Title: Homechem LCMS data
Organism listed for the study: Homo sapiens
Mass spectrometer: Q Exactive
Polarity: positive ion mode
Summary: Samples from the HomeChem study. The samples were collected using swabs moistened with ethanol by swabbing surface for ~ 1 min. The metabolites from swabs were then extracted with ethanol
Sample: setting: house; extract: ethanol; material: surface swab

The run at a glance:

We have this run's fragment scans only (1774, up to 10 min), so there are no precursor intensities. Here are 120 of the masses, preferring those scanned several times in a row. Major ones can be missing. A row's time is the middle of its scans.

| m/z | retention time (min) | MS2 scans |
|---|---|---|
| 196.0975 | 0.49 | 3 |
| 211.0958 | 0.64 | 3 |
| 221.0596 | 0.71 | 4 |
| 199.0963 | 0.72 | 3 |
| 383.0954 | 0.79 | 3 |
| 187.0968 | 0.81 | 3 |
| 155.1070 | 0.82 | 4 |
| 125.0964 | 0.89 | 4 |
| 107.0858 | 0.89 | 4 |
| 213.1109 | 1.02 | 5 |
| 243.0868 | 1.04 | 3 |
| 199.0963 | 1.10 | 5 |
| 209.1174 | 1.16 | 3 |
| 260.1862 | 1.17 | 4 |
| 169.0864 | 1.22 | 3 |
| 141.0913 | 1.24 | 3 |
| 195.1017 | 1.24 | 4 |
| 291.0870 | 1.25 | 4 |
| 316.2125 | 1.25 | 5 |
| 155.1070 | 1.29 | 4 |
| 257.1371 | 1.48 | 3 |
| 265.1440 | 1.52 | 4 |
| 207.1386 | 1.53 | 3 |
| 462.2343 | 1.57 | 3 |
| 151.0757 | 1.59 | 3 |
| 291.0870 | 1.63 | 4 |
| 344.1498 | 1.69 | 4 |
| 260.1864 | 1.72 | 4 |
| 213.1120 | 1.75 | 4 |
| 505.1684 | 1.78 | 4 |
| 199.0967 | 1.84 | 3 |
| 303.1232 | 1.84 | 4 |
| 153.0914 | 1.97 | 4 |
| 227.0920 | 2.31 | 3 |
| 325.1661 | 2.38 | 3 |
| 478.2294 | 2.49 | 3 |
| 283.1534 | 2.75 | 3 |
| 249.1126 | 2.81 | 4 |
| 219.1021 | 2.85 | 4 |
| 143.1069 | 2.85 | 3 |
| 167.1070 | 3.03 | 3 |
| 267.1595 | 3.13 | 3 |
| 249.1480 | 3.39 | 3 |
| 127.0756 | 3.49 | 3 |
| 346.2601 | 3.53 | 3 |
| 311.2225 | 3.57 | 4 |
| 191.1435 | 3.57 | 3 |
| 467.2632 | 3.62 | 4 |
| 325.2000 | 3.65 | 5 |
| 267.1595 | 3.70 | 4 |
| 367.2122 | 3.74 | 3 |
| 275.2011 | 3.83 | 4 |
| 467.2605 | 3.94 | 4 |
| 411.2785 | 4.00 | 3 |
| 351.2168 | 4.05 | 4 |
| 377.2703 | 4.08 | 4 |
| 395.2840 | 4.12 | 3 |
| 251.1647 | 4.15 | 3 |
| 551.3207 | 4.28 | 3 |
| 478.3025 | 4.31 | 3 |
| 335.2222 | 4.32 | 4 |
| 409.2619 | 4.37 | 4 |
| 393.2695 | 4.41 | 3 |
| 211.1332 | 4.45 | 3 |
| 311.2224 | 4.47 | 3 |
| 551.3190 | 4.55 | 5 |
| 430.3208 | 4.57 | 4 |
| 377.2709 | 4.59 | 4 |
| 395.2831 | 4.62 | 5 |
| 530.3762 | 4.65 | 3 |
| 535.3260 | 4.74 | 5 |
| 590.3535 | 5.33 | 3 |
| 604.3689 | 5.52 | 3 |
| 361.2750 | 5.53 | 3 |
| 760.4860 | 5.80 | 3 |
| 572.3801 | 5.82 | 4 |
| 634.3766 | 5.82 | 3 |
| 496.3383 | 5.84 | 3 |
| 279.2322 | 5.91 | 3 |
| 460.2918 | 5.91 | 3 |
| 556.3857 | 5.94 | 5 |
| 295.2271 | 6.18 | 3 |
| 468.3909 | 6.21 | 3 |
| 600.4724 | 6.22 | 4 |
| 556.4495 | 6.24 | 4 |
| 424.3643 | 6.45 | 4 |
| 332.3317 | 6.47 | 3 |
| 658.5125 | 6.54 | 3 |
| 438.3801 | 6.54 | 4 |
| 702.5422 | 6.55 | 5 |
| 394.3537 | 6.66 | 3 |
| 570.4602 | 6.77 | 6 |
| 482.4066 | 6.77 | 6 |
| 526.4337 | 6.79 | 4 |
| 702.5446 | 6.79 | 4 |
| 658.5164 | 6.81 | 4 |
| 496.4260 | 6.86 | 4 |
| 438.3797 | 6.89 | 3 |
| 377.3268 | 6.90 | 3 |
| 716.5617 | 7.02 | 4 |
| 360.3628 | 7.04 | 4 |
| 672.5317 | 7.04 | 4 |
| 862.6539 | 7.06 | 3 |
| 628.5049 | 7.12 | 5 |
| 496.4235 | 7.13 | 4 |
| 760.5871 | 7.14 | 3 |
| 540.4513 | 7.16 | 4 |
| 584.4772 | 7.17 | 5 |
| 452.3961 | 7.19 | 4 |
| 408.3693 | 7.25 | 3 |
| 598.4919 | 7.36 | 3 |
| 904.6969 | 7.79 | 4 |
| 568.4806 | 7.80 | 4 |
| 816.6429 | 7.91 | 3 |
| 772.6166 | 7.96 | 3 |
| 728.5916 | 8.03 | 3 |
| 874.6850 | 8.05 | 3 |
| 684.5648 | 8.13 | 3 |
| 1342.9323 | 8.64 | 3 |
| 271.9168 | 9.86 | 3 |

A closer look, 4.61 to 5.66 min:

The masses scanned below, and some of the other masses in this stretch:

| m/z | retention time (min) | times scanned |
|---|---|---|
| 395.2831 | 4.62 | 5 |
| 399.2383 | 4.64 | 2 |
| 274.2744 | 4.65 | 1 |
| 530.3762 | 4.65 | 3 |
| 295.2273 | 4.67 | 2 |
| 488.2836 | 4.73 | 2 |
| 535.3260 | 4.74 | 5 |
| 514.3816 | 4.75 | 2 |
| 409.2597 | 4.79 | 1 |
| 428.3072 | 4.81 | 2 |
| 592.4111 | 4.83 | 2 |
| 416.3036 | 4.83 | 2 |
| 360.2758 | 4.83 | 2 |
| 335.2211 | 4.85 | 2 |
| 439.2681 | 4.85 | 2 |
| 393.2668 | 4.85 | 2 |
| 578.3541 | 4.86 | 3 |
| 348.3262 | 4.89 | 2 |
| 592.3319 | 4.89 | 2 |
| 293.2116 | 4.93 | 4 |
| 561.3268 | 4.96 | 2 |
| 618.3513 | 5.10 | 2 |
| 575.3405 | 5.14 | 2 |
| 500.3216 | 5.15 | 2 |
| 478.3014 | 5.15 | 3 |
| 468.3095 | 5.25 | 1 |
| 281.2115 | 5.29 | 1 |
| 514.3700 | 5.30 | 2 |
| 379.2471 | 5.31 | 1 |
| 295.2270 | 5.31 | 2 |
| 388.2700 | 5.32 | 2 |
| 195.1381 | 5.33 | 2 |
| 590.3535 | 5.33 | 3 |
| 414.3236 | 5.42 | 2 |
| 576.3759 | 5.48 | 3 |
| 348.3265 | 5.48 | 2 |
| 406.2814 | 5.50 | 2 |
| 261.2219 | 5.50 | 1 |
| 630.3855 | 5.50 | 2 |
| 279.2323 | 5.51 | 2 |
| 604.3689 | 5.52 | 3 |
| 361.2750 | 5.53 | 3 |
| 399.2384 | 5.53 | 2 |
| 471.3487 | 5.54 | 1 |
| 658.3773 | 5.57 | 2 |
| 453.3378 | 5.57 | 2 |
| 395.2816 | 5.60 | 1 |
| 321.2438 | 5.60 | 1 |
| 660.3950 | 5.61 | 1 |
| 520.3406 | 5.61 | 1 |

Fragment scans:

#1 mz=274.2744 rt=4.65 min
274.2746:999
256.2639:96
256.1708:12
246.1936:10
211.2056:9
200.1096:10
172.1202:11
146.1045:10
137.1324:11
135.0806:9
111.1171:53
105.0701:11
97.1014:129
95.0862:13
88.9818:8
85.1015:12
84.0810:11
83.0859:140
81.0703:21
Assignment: Composition C16H36NO2+; not identified further. Confidence 1.00.
Annotated peaks:
  81.0703 C6H9+
  83.0859 C6H11+
  84.0810 C5H10N+
  85.1015 C6H13+ (loss of C10H23NO2)
  95.0862 C7H11+
  97.1014 C7H13+
  111.1171 C8H15+
  137.1324 C10H17+
  211.2056 C14H27O+
  256.2639 C16H34NO+ (loss of H2O)
  274.2746 precursor

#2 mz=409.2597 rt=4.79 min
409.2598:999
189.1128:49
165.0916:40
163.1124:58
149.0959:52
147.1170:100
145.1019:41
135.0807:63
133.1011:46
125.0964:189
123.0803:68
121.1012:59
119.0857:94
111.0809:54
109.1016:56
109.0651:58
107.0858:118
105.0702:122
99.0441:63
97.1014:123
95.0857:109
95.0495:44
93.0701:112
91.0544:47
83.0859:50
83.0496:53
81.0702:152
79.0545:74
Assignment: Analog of 5-[5-(acetyloxymethyl)-1,2,4a-trimethyl-7-oxo-3,4,8,8a-tetrahydro-2H-naphthalen-1-yl]-3-methylpentanoic acid (CC(=O)OCC1=CC(=O)CC2C1(C)CCC(C)C2(C)CCC(C)CC(=O)O); mass difference +30.0106, +CH2O. Formula C23H36O6, [M+H]+. The formula is firmer than the structure.
Annotated peaks:
  79.0545 C6H7+
  81.0702 C6H9+
  83.0859 C6H11+
  91.0544 C7H7+
  93.0701 C7H9+
  95.0495 C6H7O+
  95.0857 C7H11+
  97.1014 C7H13+
  99.0441 C5H7O2+
  105.0702 C8H9+
  107.0858 C8H11+
  109.0651 C7H9O+
  109.1016 C8H13+
  111.0809 C7H11O+
  119.0857 C9H11+
  121.1012 C9H13+
  133.1011 C10H13+
  145.1019 C11H13+
  147.1170 C11H15+
  149.0959 C10H13O+
  163.1124 C11H15O+
  165.0916 C10H13O2+
  409.2598 precursor

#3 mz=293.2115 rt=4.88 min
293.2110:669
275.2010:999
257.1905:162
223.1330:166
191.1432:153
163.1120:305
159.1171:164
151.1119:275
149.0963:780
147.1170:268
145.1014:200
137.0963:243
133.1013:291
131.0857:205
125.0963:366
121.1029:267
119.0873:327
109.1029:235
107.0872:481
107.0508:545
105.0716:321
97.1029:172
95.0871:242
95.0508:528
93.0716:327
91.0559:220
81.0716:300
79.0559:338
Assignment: Composition C18H29O3+; not identified further. Confidence 0.98. Class: Fatty Acyls. A better scan would help confirm this.
Annotated peaks:
  131.0857 C10H11+ (loss of C8H18O3)
  133.1013 C10H13+ (loss of C8H16O3)
  137.0963 C9H13O+ (loss of C9H16O2)
  145.1014 C11H13+ (loss of C7H16O3)
  147.1170 C11H15+ (loss of C7H14O3)
  149.0963 C10H13O+ (loss of C8H16O2)
  151.1119 C10H15O+ (loss of C8H14O2)
  159.1171 C12H15+ (loss of C6H14O3)
  163.1120 C11H15O+ (loss of C7H14O2)
  191.1432 C13H19O+ (loss of C5H10O2)
  223.1330 C13H19O3+ (loss of C5H10)
  257.1905 C18H25O+ (loss of 2 H2O)
  275.2010 C18H27O2+ (loss of H2O)
  293.2110 precursor

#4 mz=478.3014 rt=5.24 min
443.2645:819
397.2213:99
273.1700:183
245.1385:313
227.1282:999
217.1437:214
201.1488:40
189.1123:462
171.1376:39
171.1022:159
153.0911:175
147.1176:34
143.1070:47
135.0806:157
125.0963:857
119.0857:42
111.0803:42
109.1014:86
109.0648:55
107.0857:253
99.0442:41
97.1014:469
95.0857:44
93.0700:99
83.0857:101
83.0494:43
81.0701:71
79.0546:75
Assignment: C23H44NO9+; most likely C23H40O9 as [M+NH4]+. No structure assigned. Confidence 0.99.
Annotated peaks:
  79.0546 C6H7+
  81.0701 C6H9+
  83.0494 C5H7O+
  83.0857 C6H11+
  93.0700 C7H9+
  95.0857 C7H11+
  97.1014 C7H13+
  99.0442 C5H7O2+
  107.0857 C8H11+
  109.0648 C7H9O+
  109.1014 C8H13+
  111.0803 C7H11O+
  119.0857 C9H11+
  143.1070 C8H15O2+
  153.0911 C9H13O2+
  171.1022 C9H15O3+
  189.1123 C9H17O4+
  201.1488 C11H21O3+
  217.1437 C11H21O4+
  227.1282 C12H19O4+
  245.1385 C12H21O5+
  273.1700 C14H25O5+
  397.2213 C21H33O7+
  443.2645 C23H39O8+ (loss of H2O + NH3)
Chance of each structure for C23H40O9 [M+NH4]+:
  CCOC(=O)CCCCCCCC(=O)OCC(O)COC(=O)CCCCCCCC(=O)O (in silico) (0.08)
  CCOC(=O)CCCCCCCC(=O)OCC(CO)OC(=O)CCCCCCCC(=O)O (in silico) (0.06)
  CCOC(=O)CCCCCCCC(=O)OC(CO)COC(=O)CCCCCCCC(=O)O (in silico) (0.03)
  not listed (0.83)

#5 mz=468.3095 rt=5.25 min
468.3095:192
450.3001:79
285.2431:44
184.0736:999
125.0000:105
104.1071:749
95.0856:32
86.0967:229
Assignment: lysophosphatidylcholine; LPC 14:0; C22H46NO7P; [M+H]+.
Annotated peaks:
  86.0967 C5H12N+
  104.1071 C5H14NO+
  125.0000 C2H6O4P+
  184.0736 C5H15NO4P+
  285.2431 C17H33O3+ (loss of C5H14NO4P)
  450.3001 C22H45NO6P+ (loss of H2O)
  468.3095 precursor

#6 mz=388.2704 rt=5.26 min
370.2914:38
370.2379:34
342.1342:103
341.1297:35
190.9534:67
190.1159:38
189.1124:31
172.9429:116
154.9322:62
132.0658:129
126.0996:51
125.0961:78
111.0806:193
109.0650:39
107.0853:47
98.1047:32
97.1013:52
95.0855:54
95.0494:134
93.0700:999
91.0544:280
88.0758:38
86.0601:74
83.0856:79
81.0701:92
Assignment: Composition C20H38NO6+; not identified further. Confidence 0.91.
Annotated peaks:
  81.0701 C6H9+
  83.0856 C6H11+
  91.0544 C7H7+
  93.0700 C7H9+
  95.0494 C6H7O+
  95.0855 C7H11+
  97.1013 C7H13+
  107.0853 C8H11+
  111.0806 C7H11O+

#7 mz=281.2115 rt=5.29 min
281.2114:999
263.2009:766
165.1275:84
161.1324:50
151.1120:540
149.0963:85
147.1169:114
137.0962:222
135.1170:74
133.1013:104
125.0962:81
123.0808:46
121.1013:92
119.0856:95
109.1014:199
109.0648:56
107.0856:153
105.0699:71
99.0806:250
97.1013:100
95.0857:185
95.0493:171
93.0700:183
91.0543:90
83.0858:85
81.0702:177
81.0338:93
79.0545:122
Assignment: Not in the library, but it fragments like FA 18:2;O offset by -16.0313 = -CH4. That gives C17H28O3 ([M+H]+). The link is tentative.
Annotated peaks:
  79.0545 C6H7+
  81.0702 C6H9+
  83.0858 C6H11+ (loss of C11H18O3)
  91.0543 C7H7+ (loss of C10H22O3)
  93.0700 C7H9+ (loss of C10H20O3)
  95.0493 C6H7O+ (loss of C11H22O2)
  95.0857 C7H11+ (loss of C10H18O3)
  97.1013 C7H13+ (loss of C10H16O3)
  99.0806 C6H11O+ (loss of C11H18O2)
  105.0699 C8H9+ (loss of C9H20O3)
  107.0856 C8H11+ (loss of C9H18O3)
  109.1014 C8H13+ (loss of C9H16O3)
  119.0856 C9H11+ (loss of C8H18O3)
  121.1013 C9H13+ (loss of C8H16O3)
  133.1013 C10H13+ (loss of C7H16O3)
  135.1170 C10H15+ (loss of C7H14O3)
  137.0962 C9H13O+ (loss of C8H16O2)
  147.1169 C11H15+ (loss of C6H14O3)
  149.0963 C10H13O+ (loss of C7H16O2)
  151.1120 C10H15O+ (loss of C7H14O2)
  161.1324 C12H17+ (loss of C5H12O3)
  165.1275 C11H17O+ (loss of C6H12O2)
  263.2009 C17H27O2+ (loss of H2O)
  281.2114 precursor

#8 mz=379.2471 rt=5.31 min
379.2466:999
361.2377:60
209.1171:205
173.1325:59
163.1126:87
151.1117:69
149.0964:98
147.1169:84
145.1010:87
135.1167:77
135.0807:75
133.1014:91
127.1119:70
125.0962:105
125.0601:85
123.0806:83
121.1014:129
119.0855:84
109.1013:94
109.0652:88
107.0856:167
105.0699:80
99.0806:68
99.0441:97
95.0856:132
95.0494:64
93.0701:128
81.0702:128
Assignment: C22H35O5+; most likely C22H34O5 as [M+H]+. No structure assigned. Confidence 0.83.
Annotated peaks:
  81.0702 C6H9+
  93.0701 C7H9+
  95.0494 C6H7O+
  95.0856 C7H11+
  99.0441 C5H7O2+
  99.0806 C6H11O+
  105.0699 C8H9+
  107.0856 C8H11+
  109.0652 C7H9O+
  109.1013 C8H13+
  119.0855 C9H11+
  121.1014 C9H13+
  125.0601 C7H9O2+
  127.1119 C8H15O+
  133.1014 C10H13+
  135.1167 C10H15+
  145.1010 C11H13+
  147.1169 C11H15+
  149.0964 C10H13O+
  151.1117 C10H15O+
  163.1126 C11H15O+
  173.1325 C13H17+
  209.1171 C12H17O3+ (loss of C10H18O2)
  361.2377 C22H33O4+ (loss of H2O)
  379.2466 precursor

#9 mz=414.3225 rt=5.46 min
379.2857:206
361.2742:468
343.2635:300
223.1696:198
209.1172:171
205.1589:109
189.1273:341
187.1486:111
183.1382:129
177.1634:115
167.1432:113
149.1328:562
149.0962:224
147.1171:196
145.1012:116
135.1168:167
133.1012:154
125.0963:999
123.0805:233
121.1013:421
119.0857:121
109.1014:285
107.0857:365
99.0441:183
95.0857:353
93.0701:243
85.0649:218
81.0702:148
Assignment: Formula only (level 4): C23H43NO5, [M+H]+.
Annotated peaks:
  81.0702 C6H9+
  85.0649 C5H9O+
  93.0701 C7H9+
  95.0857 C7H11+
  99.0441 C5H7O2+
  107.0857 C8H11+
  109.1014 C8H13+
  119.0857 C9H11+
  121.1013 C9H13+
  133.1012 C10H13+
  135.1168 C10H15+
  145.1012 C11H13+
  147.1171 C11H15+
  149.0962 C10H13O+
  149.1328 C11H17+
  167.1432 C11H19O+
  177.1634 C13H21+
  183.1382 C11H19O2+
  187.1486 C14H19+
  189.1273 C13H17O+
  205.1589 C14H21O+
  209.1172 C12H17O3+
  223.1696 C14H23O2+ (loss of C9H21NO3)
  343.2635 C23H35O2+
  361.2742 C23H37O3+ (loss of 2 H2O + NH3)
  379.2857 C23H39O4+ (loss of H2O + NH3)

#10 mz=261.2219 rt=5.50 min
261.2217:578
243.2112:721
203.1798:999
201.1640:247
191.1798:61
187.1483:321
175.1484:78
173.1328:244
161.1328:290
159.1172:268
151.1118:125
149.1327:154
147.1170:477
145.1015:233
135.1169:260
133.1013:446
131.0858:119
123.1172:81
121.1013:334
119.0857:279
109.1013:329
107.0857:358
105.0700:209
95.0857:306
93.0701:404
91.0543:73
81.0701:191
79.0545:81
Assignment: Composition C18H29O+; not identified further. Confidence 1.00.
Annotated peaks:
  79.0545 C6H7+ (loss of C12H22O)
  81.0701 C6H9+ (loss of C12H20O)
  91.0543 C7H7+ (loss of C11H22O)
  93.0701 C7H9+ (loss of C11H20O)
  95.0857 C7H11+ (loss of C11H18O)
  105.0700 C8H9+ (loss of C10H20O)
  107.0857 C8H11+ (loss of C10H18O)
  109.1013 C8H13+ (loss of C10H16O)
  119.0857 C9H11+ (loss of C9H18O)
  121.1013 C9H13+ (loss of C9H16O)
  123.1172 C9H15+ (loss of C9H14O)
  131.0858 C10H11+ (loss of C8H18O)
  133.1013 C10H13+ (loss of C8H16O)
  135.1169 C10H15+ (loss of C8H14O)
  145.1015 C11H13+ (loss of C7H16O)
  147.1170 C11H15+ (loss of C7H14O)
  149.1327 C11H17+ (loss of C7H12O)
  151.1118 C10H15O+ (loss of C8H14)
  159.1172 C12H15+ (loss of C6H14O)
  161.1328 C12H17+ (loss of C6H12O)
  173.1328 C13H17+ (loss of C5H12O)
  175.1484 C13H19+ (loss of C5H10O)
  187.1483 C14H19+ (loss of C4H10O)
  191.1798 C14H23+ (loss of C4H6O)
  201.1640 C15H21+ (loss of C3H8O)
  203.1798 C15H23+ (loss of C3H6O)
  243.2112 C18H27+ (loss of H2O)
  261.2217 precursor

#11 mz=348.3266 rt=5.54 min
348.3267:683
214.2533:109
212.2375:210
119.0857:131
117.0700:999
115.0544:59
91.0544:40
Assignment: Composition C23H42NO+; not identified further. Confidence 1.00.
Annotated peaks:
  115.0544 C9H7+
  117.0700 C9H9+
  119.0857 C9H11+
  212.2375 C14H30N+ (loss of C9H12O)
  214.2533 C14H32N+ (loss of C9H10O)
  348.3267 precursor

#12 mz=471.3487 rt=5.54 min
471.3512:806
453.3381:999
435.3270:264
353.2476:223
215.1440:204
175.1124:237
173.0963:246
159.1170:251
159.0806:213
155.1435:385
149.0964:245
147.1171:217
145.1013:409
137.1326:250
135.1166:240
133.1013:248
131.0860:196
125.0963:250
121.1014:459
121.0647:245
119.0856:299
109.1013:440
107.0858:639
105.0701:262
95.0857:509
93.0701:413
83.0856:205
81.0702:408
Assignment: C30H46O4, [M+H]+: 11-Keto-beta-boswellic acid or an isomer (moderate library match). CC1CCC2(C)CCC3(C)C(=CC(=O)C4C5(C)CCC(O)C(C)(C(=O)O)C5CCC43C)C2C1C Alternative with the same formula: Enoxolone (CC1(C(=O)O)CCC2(C)CCC3(C)C(=C2C1)CC(=O)C1C2(C)CCC(O)C(C)(C)C2CCC13C). Belongs to Lipids and lipid-like molecules / Prenol lipids.
Annotated peaks:
  81.0702 C6H9+
  83.0856 C6H11+
  93.0701 C7H9+
  95.0857 C7H11+
  105.0701 C8H9+
  107.0858 C8H11+
  109.1013 C8H13+
  119.0856 C9H11+
  121.1014 C9H13+
  131.0860 C10H11+
  133.1013 C10H13+
  135.1166 C10H15+
  137.1326 C10H17+
  145.1013 C11H13+
  147.1171 C11H15+
  149.0964 C10H13O+
  159.1170 C12H15+
  435.3270 C30H43O2+ (loss of 2 H2O)
  453.3381 C30H45O3+ (loss of H2O)
  471.3512 precursor

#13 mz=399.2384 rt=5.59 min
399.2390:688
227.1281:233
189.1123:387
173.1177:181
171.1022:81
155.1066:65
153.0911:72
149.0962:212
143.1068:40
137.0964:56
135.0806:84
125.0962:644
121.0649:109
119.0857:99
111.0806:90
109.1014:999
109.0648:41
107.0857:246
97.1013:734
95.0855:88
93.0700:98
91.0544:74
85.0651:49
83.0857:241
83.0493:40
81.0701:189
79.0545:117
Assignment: Composition C21H35O7+; not identified further. Confidence 0.94.
Annotated peaks:
  79.0545 C6H7+
  81.0701 C6H9+
  83.0493 C5H7O+
  83.0857 C6H11+
  85.0651 C5H9O+
  91.0544 C7H7+
  93.0700 C7H9+
  95.0855 C7H11+
  97.1013 C7H13+
  107.0857 C8H11+
  109.0648 C7H9O+
  109.1014 C8H13+
  111.0806 C7H11O+
  119.0857 C9H11+
  121.0649 C8H9O+
  137.0964 C9H13O+
  143.1068 C8H15O2+
  149.0962 C10H13O+
  153.0911 C9H13O2+
  155.1066 C9H15O2+
  171.1022 C9H15O3+
  173.1177 C9H17O3+
  189.1123 C9H17O4+
  227.1281 C12H19O4+ (loss of C9H16O3)
  399.2390 precursor

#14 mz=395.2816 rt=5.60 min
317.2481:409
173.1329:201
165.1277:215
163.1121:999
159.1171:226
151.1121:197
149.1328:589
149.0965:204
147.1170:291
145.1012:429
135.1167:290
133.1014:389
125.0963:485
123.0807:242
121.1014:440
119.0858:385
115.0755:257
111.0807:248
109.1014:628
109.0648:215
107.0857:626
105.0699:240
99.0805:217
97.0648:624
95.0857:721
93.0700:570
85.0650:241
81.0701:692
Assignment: Ion formula probably C23H39O5+. Another ion of the same compound would help confirm this. Confidence 0.51.
Annotated peaks:
  81.0701 C6H9+
  85.0650 C5H9O+
  93.0700 C7H9+
  95.0857 C7H11+
  97.0648 C6H9O+
  99.0805 C6H11O+
  105.0699 C8H9+
  107.0857 C8H11+
  109.0648 C7H9O+
  109.1014 C8H13+
  111.0807 C7H11O+
  115.0755 C6H11O2+
  119.0858 C9H11+
  121.1014 C9H13+
  133.1014 C10H13+
  135.1167 C10H15+
  145.1012 C11H13+
  147.1170 C11H15+
  149.0965 C10H13O+
  149.1328 C11H17+
  151.1121 C10H15O+
  159.1171 C12H15+
  163.1121 C11H15O+
  165.1277 C11H17O+
  173.1329 C13H17+
  317.2481 C21H33O2+ (loss of C2H6O3)

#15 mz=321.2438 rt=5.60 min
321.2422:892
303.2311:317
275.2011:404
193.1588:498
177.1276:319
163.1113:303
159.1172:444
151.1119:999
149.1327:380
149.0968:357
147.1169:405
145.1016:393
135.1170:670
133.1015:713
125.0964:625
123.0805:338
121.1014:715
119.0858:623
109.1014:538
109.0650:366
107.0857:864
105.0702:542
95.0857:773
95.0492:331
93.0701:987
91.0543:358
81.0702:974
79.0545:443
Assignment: C20H33O3+; most likely C20H32O3 as [M+H]+. No structure assigned. Confidence 0.86.
Annotated peaks:
  79.0545 C6H7+
  81.0702 C6H9+
  91.0543 C7H7+
  93.0701 C7H9+
  95.0492 C6H7O+
  95.0857 C7H11+
  105.0702 C8H9+
  107.0857 C8H11+
  109.0650 C7H9O+
  109.1014 C8H13+
  119.0858 C9H11+
  121.1014 C9H13+
  133.1015 C10H13+ (loss of C10H20O3)
  135.1170 C10H15+ (loss of C10H18O3)
  145.1016 C11H13+ (loss of C9H20O3)
  147.1169 C11H15+ (loss of C9H18O3)
  149.0968 C10H13O+ (loss of C10H20O2)
  149.1327 C11H17+ (loss of C9H16O3)
  151.1119 C10H15O+ (loss of C10H18O2)
  159.1172 C12H15+ (loss of C8H18O3)
  163.1113 C11H15O+ (loss of C9H18O2)
  177.1276 C12H17O+ (loss of C8H16O2)
  193.1588 C13H21O+ (loss of C7H12O2)
  275.2011 C18H27O2+ (loss of C2H6O)
  321.2422 precursor

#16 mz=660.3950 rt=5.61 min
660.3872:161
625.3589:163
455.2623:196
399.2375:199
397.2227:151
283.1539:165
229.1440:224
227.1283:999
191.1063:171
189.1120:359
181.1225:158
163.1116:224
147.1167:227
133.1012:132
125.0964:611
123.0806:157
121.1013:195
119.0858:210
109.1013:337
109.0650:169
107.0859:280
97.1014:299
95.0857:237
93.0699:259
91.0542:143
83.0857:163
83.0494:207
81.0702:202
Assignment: Ion formula probably C33H58NO12+. Confidence 0.56.
Annotated peaks:
  81.0702 C6H9+
  83.0494 C5H7O+
  83.0857 C6H11+
  91.0542 C7H7+
  93.0699 C7H9+
  95.0857 C7H11+
  97.1014 C7H13+
  107.0859 C8H11+
  109.0650 C7H9O+
  109.1013 C8H13+
  119.0858 C9H11+
  121.1013 C9H13+
  133.1012 C10H13+
  147.1167 C11H15+
  163.1116 C11H15O+
  181.1225 C11H17O2+
  189.1120 C9H17O4+
  191.1063 C12H15O2+
  227.1283 C12H19O4+
  229.1440 C12H21O4+
  283.1539 C15H23O5+
  397.2227 C21H33O7+
  399.2375 C21H35O7+
  625.3589 C33H53O11+ (loss of H2O + NH3)

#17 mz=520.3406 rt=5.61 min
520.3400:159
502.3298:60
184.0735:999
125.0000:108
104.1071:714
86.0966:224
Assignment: Lipid: LPC 18:2 (C26H50NO7P, [M+H]+).
Annotated peaks:
  86.0966 C5H12N+
  104.1071 C5H14NO+
  125.0000 C2H6O4P+
  184.0735 C5H15NO4P+
  502.3298 C26H49NO6P+ (loss of H2O)
  520.3400 precursor

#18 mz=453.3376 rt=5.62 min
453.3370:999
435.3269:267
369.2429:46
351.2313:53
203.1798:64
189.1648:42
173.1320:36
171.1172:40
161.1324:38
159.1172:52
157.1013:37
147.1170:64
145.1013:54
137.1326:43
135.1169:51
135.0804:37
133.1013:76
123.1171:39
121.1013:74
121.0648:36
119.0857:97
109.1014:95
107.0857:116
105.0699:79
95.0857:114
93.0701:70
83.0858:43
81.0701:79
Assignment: Appears at about the same time as scan 12, and together they fit one molecule, C30H46O4, as [M+H]+ there and [M+H-H2O]+ here. The ion is then C30H45O3+.
Annotated peaks:
  81.0701 C6H9+
  83.0858 C6H11+
  93.0701 C7H9+
  95.0857 C7H11+
  105.0699 C8H9+
  107.0857 C8H11+
  109.1014 C8H13+
  119.0857 C9H11+
  121.0648 C8H9O+
  121.1013 C9H13+
  123.1171 C9H15+
  133.1013 C10H13+
  135.1169 C10H15+
  137.1326 C10H17+
  145.1013 C11H13+
  147.1170 C11H15+
  157.1013 C12H13+
  159.1172 C12H15+
  161.1324 C12H17+
  171.1172 C13H15+
  173.1320 C13H17+
  189.1648 C14H21+
  203.1798 C15H23+
  351.2313 C24H31O2+ (loss of C6H14O)
  369.2429 C24H33O3+ (loss of C6H12)
  435.3269 C30H43O2+ (loss of H2O)
  453.3370 precursor

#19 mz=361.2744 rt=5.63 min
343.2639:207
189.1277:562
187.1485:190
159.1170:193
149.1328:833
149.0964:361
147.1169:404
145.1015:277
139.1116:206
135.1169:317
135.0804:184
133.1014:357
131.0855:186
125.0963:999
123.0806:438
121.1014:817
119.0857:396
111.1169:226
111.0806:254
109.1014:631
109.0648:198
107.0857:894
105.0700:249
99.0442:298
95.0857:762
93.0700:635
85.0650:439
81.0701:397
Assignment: Level 3: related to FA 18:4 ethyl ester, with +C3H4O (+56.0262 Da). So [M+H]+ of C23H36O3. Treat the relationship as a lead only.
Annotated peaks:
  81.0701 C6H9+
  85.0650 C5H9O+
  93.0700 C7H9+
  95.0857 C7H11+
  105.0700 C8H9+
  107.0857 C8H11+
  109.1014 C8H13+
  111.0806 C7H11O+
  119.0857 C9H11+
  121.1014 C9H13+
  131.0855 C10H11+
  133.1014 C10H13+
  135.1169 C10H15+
  139.1116 C9H15O+
  145.1015 C11H13+
  147.1169 C11H15+
  149.0964 C10H13O+
  149.1328 C11H17+
  159.1170 C12H15+
  189.1277 C13H17O+ (loss of C10H20O2)

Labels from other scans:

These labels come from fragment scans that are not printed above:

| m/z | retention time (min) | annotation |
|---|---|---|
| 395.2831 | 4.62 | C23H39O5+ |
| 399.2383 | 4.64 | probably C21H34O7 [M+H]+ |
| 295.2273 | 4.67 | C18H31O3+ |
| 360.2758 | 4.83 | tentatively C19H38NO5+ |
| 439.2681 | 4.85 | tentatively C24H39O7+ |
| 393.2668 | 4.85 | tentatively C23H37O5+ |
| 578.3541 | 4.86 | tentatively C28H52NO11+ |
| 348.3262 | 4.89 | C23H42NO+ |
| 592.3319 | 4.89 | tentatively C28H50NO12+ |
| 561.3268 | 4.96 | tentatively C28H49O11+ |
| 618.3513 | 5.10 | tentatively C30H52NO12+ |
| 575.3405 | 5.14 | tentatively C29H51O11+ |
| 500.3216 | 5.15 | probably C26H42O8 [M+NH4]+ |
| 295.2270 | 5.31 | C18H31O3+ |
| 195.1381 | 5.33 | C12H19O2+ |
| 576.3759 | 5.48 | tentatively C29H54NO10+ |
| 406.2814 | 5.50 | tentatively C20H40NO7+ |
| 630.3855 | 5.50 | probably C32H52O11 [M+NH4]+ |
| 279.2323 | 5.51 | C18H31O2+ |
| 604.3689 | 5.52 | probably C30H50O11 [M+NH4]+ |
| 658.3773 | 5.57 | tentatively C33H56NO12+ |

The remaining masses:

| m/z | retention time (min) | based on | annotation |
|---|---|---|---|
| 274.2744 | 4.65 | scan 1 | C16H36NO2+ |
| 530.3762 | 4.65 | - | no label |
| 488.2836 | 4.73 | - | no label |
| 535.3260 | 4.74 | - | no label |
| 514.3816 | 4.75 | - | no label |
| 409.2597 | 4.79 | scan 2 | probably C23H36O6 [M+H]+ |
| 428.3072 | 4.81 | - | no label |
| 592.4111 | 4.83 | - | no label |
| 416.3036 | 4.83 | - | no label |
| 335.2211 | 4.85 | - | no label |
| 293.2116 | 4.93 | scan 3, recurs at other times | probably C18H29O3+ (perhaps background, or a peak's tail) |
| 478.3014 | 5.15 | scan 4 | probably C23H40O9 [M+NH4]+ |
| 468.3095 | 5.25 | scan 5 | LPC 14:0, C22H46NO7P [M+H]+ |
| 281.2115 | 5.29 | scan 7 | probably C17H28O3 [M+H]+ |
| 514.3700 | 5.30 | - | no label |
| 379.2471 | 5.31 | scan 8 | probably C22H34O5 [M+H]+ |
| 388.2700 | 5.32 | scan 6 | C20H38NO6+ |
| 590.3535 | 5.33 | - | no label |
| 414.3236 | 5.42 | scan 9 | probably C23H43NO5 [M+H]+ |
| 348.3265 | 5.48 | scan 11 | C23H42NO+ |
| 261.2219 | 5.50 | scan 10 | C18H29O+ |
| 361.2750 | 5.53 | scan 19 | probably C23H36O3 [M+H]+ |
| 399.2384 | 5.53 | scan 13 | C21H35O7+ |
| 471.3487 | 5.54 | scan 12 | tentatively 11-Keto-beta-boswellic acid or an isomer, C30H46O4 [M+H]+ |
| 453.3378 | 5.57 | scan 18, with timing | probably [M+H-H2O]+ of the molecule that gives 471.3487 (tentatively 11-Keto-beta-boswellic acid or an isomer) |
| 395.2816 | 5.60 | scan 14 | tentatively C23H39O5+ |
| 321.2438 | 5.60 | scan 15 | probably C20H32O3 [M+H]+ |
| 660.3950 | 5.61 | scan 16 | tentatively C33H58NO12+ |
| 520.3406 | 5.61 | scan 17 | LPC 18:2, C26H50NO7P [M+H]+ |

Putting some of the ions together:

- At 5.54 min, 2 masses probably come from one molecule, tentatively 11-Keto-beta-boswellic acid or an isomer (C30H46O4): 471.3487 [M+H]+ and 453.3378 [M+H-H2O]+.